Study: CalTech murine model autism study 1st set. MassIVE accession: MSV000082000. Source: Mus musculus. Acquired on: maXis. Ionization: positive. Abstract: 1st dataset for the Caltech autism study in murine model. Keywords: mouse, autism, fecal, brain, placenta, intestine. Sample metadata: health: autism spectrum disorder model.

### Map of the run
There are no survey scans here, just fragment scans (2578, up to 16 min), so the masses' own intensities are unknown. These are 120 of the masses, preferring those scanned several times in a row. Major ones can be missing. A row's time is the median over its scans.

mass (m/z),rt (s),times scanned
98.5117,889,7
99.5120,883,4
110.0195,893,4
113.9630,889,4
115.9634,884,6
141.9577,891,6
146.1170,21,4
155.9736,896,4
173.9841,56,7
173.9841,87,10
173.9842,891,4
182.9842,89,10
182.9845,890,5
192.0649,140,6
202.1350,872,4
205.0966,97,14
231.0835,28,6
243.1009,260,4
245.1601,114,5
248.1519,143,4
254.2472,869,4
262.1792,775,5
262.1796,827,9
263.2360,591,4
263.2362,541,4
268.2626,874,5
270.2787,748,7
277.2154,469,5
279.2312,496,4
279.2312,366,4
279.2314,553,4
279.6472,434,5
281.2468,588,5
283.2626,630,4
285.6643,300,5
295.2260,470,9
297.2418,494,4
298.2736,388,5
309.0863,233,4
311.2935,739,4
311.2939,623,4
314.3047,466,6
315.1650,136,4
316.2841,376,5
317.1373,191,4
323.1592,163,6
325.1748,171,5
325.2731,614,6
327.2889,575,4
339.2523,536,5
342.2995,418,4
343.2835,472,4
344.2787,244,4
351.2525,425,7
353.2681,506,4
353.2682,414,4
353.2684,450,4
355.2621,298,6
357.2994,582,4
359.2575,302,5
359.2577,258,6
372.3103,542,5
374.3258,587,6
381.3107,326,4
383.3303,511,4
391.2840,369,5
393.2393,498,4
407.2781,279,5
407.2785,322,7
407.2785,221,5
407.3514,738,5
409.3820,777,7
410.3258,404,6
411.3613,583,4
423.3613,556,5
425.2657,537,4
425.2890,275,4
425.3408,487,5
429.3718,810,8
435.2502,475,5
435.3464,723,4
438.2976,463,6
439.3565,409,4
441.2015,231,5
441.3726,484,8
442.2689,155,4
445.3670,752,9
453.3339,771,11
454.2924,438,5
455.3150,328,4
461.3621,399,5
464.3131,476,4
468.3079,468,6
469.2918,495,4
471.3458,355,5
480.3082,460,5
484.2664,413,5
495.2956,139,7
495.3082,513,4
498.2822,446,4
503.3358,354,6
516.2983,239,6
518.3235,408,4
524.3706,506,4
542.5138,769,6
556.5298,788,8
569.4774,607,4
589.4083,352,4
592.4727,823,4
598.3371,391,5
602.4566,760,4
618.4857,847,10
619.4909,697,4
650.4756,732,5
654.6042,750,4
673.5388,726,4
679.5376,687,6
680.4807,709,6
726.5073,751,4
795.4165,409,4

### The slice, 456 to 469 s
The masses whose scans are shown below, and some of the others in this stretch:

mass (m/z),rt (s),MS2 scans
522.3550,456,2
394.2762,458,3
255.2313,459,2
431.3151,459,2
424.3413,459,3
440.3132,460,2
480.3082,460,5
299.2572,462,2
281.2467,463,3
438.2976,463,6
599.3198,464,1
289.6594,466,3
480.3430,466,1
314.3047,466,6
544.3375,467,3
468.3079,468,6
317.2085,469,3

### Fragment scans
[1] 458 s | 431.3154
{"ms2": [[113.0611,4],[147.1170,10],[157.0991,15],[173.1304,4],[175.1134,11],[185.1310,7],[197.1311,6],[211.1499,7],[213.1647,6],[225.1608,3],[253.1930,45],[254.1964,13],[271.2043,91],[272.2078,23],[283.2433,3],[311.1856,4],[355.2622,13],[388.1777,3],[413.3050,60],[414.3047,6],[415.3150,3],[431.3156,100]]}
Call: Ion formula probably C27H43O4+. This scan alone may not settle the call.
Assigned peaks:
  147.1170 = C11H15+
  185.1310 = C14H17+
  197.1311 = C15H17+
  253.1930 = C19H25+
  271.2043 = C19H27O+
  355.2622 = C24H35O2+ (C3H8O2 lost)
  431.3156 = C27H43O4+ (precursor)

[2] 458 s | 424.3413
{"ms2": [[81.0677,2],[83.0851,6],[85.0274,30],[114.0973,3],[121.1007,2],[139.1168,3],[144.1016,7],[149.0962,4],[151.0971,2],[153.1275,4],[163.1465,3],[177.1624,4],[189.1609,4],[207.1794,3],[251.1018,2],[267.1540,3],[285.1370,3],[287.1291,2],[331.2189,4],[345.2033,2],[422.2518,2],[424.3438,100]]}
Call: Small ions: 151.0971 C7H11N4+, 144.1016 C7H14NO2+, 121.1007 C9H13+, 83.0851 C6H11+.

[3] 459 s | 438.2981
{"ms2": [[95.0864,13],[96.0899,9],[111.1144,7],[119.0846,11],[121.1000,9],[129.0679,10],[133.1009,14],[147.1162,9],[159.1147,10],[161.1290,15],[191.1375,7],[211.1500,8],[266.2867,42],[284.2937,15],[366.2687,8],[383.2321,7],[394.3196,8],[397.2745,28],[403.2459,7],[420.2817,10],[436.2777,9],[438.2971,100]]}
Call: Composition C21H45NO6P+; not identified further. This scan alone may not settle the call.

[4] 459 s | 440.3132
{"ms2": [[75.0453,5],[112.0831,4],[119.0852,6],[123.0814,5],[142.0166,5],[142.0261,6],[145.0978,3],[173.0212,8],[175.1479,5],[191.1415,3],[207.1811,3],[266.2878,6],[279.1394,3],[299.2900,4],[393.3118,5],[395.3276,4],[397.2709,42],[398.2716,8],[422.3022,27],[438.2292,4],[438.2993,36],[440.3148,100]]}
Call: Ion formula probably C28H42NO3+. This scan alone may not settle the call.

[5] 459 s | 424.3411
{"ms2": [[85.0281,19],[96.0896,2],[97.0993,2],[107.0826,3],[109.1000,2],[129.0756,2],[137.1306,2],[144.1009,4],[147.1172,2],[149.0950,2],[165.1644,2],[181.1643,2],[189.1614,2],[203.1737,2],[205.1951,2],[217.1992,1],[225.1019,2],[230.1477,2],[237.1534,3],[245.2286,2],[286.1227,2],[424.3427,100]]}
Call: Composition C25H46NO4+; not identified further.
Assigned peaks:
  85.0281 = C4H5O2+
  109.1000 = C8H13+
  144.1009 = C7H14NO2+
  149.0950 = C10H13O+
  205.1951 = C15H25+
  424.3427 = C25H46NO4+ (precursor)

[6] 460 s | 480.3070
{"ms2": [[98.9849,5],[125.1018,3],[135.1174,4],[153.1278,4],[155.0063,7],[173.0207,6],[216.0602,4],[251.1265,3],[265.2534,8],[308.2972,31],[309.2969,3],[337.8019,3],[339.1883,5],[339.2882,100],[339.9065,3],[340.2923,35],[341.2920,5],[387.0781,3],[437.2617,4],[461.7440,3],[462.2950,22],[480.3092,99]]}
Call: Fragments are those of a lysophosphatidylethanolamine. Mass fits LPE 18:1, C23H46NO7P, as [M+H]+.
Assigned peaks:
  173.0207 = C3H10O6P+
  339.2882 = C21H39O3+
  462.2950 = C23H45NO6P+ (H2O lost)
  480.3092 = C23H47NO7P+ (precursor)

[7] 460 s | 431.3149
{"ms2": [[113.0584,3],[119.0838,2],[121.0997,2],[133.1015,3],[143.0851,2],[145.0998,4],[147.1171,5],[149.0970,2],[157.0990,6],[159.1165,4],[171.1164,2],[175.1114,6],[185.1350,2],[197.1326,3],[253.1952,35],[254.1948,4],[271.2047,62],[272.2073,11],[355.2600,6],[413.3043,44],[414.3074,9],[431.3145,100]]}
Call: Likely formula C27H42O4 ([M+H]+, ion C27H43O4+).
Assigned peaks:
  113.0584 = C6H9O2+
  133.1015 = C10H13+
  145.0998 = C11H13+
  147.1171 = C11H15+
  159.1165 = C12H15+
  175.1114 = C12H15O+
  197.1326 = C15H17+
  271.2047 = C19H27O+
  413.3043 = C27H41O3+ (H2O lost)
  431.3145 = C27H43O4+ (precursor)

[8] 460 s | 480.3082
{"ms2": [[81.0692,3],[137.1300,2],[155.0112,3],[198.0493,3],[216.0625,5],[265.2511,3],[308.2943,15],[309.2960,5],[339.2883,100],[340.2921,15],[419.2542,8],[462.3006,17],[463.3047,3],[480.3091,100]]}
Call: Level 3: LPE 18:1 | C23H46NO7P | [M+H]+.
Assigned peaks:
  216.0625 = C5H15NO6P+
  308.2943 = C20H38NO+
  339.2883 = C21H39O3+
  419.2542 = C21H40O6P+ (C2H7NO lost)
  480.3091 = C23H47NO7P+ (precursor)

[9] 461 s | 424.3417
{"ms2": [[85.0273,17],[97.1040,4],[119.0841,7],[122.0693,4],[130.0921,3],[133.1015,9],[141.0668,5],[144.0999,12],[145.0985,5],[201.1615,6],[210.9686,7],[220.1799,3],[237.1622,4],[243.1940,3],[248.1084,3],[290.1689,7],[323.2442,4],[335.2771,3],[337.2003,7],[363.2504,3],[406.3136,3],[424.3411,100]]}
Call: Ion formula probably C25H46NO4+.

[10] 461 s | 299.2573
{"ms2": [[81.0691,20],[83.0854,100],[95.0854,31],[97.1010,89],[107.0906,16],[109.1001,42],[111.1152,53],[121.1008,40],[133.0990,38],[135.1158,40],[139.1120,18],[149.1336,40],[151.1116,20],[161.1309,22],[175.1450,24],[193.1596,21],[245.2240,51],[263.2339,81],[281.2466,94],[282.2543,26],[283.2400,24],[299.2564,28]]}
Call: Composition C18H35O3+; not identified further.
Assigned peaks:
  81.0691 = C6H9+
  83.0854 = C6H11+
  95.0854 = C7H11+
  97.1010 = C7H13+
  109.1001 = C8H13+
  121.1008 = C9H13+
  135.1158 = C10H15+
  139.1120 = C9H15O+
  151.1116 = C10H15O+
  161.1309 = C12H17+
  281.2466 = C18H33O2+ (H2O lost)
  299.2564 = C18H35O3+ (precursor)

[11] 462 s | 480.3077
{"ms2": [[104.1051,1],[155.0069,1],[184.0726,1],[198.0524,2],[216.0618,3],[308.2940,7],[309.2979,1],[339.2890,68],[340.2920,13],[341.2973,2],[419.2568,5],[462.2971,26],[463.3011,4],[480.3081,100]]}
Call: lysophosphatidylethanolamine; LPE 18:1; C23H46NO7P; [M+H]+.
Assigned peaks:
  308.2940 = C20H38NO+
  339.2890 = C21H39O3+
  462.2971 = C23H45NO6P+ (H2O lost)
  480.3081 = C23H47NO7P+ (precursor)

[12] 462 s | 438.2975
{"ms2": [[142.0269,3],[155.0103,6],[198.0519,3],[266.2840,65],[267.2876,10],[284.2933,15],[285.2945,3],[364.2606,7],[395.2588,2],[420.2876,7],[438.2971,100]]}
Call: LPE O-16:1, C21H44NO6P, [M+H]+ (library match).
Assigned peaks:
  155.0103 = C3H8O5P+
  198.0519 = C5H13NO5P+
  266.2840 = C18H36N+
  284.2933 = C18H38NO+
  364.2606 = C18H39NO4P+ (C3H6O2 lost)
  438.2971 = C21H45NO6P+ (precursor)

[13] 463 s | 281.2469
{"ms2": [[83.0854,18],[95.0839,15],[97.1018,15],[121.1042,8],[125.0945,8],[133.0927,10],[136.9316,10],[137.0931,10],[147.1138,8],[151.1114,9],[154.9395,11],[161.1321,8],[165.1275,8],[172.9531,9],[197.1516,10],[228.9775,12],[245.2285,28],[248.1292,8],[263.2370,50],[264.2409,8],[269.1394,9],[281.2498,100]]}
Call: Losses from the precursor: H2O to 263.2370. Small ions: 151.1114 C10H15O+, 83.0854 C6H11+.

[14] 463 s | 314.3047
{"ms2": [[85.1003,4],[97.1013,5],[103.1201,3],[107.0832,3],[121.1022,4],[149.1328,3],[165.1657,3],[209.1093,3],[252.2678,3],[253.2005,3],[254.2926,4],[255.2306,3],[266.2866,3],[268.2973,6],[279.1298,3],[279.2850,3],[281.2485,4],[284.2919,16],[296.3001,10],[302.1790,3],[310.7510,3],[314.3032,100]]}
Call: Ion formula probably C19H40NO2+.

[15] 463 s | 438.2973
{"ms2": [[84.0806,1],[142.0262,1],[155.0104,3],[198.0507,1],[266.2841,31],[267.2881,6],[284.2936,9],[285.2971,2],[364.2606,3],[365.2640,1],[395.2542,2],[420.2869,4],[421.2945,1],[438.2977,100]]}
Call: Tentative: LPE O-16:1 (C21H44NO6P, [M+H]+).
Assigned peaks:
  84.0806 = C5H10N+
  142.0262 = C2H9NO4P+
  155.0104 = C3H8O5P+
  198.0507 = C5H13NO5P+
  266.2841 = C18H36N+
  284.2936 = C18H38NO+
  364.2606 = C18H39NO4P+ (C3H6O2 lost)
  420.2869 = C21H43NO5P+ (H2O lost)
  438.2977 = C21H45NO6P+ (precursor)

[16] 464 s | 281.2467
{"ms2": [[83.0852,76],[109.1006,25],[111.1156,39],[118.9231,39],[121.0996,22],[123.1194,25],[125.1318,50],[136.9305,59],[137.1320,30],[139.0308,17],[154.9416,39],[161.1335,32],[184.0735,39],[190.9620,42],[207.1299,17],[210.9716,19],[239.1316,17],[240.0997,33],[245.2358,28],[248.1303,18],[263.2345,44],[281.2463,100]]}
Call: Losses from the precursor: H2O to 263.2345. Small ions: 137.1320 C10H17+, 125.1318 C9H17+, 109.1006 C8H13+, 83.0852 C6H11+.

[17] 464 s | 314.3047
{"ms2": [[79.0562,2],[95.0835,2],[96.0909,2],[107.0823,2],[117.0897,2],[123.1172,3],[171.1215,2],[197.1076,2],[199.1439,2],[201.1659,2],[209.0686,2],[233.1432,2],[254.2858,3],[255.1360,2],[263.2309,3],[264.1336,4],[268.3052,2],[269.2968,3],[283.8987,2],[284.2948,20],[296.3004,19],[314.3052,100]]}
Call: Composition C19H40NO2+; not identified further.

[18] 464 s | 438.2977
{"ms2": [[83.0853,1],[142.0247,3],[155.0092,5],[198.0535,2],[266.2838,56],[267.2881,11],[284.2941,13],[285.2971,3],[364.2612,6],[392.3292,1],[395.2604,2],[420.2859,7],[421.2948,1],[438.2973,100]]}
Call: Tentative: LPE O-16:1 (C21H44NO6P, [M+H]+). The chain is known only by its carbons and double bonds.
Assigned peaks:
  83.0853 = C6H11+
  155.0092 = C3H8O5P+
  266.2838 = C18H36N+
  284.2941 = C18H38NO+
  420.2859 = C21H43NO5P+ (H2O lost)
  438.2973 = C21H45NO6P+ (precursor)

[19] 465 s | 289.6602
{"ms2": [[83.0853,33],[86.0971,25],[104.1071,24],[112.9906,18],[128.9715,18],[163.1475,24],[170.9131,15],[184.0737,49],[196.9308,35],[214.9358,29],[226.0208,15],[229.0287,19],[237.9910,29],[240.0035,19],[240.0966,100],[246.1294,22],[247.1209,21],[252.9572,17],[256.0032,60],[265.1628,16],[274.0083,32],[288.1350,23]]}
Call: Small ions: 83.0853 C6H11+.

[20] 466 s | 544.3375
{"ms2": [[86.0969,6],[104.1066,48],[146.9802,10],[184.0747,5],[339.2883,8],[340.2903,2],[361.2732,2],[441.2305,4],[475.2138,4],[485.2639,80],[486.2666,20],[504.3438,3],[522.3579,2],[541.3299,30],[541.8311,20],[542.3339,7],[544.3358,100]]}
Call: Composition C26H52NNaO7P+; not identified further.

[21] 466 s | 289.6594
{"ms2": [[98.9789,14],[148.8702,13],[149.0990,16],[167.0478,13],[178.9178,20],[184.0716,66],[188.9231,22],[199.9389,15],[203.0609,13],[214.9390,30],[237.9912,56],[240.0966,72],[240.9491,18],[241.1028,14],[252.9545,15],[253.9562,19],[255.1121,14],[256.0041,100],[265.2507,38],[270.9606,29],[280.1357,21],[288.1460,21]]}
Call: Unknown.

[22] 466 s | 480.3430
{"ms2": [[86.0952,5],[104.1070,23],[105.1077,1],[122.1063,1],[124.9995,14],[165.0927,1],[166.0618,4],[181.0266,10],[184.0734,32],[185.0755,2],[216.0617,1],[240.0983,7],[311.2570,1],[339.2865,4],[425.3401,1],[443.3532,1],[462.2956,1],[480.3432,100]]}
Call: Likely formula C24H50NO6P ([M+H]+, ion C24H51NO6P+). Likely class: Glycerophospholipids.
Assigned peaks:
  86.0952 = C5H12N+
  104.1070 = C5H14NO+
  124.9995 = C2H6O4P+
  166.0618 = C5H13NO3P+
  184.0734 = C5H15NO4P+
  240.0983 = C8H19NO5P+
  480.3432 = C24H51NO6P+ (precursor)

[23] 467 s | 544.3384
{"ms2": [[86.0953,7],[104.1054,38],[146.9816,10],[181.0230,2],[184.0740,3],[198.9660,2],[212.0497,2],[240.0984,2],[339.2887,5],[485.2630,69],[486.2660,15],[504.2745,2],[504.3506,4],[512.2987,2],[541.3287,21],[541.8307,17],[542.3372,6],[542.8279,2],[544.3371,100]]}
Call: Likely formula C26H52NO7P ([M+Na]+, ion C26H52NNaO7P+).

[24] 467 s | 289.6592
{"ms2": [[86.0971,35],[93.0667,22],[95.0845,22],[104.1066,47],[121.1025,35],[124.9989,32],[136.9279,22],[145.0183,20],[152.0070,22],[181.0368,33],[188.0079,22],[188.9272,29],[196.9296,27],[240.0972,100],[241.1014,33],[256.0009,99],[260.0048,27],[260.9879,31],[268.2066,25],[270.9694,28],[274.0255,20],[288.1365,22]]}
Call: Not annotated.

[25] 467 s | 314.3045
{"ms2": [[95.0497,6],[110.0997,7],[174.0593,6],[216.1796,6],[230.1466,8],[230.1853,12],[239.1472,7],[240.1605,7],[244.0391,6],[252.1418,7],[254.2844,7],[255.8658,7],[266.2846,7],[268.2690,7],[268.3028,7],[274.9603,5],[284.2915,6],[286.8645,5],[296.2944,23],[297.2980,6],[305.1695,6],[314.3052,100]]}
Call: Likely formula C19H39NO2 ([M+H]+, ion C19H40NO2+).

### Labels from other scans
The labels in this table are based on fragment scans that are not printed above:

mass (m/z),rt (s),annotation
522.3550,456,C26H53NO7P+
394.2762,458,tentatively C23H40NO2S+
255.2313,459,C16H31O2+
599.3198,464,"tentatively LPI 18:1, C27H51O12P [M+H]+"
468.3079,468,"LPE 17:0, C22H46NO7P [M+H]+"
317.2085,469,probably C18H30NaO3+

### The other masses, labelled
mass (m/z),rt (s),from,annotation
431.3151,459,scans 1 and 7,probably C27H42O4 [M+H]+
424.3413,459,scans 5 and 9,C25H46NO4+
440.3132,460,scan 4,tentatively C28H42NO3+
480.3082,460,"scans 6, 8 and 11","LPE 18:1, C23H46NO7P [M+H]+"
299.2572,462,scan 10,C18H35O3+
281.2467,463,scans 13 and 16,no label
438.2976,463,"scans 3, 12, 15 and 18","putatively LPE O-16:1, C21H44NO6P [M+H]+"
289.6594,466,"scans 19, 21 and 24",no label
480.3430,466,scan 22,probably C24H50NO6P [M+H]+
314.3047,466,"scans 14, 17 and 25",probably C19H39NO2 [M+H]+
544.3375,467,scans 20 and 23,probably C26H52NO7P [M+Na]+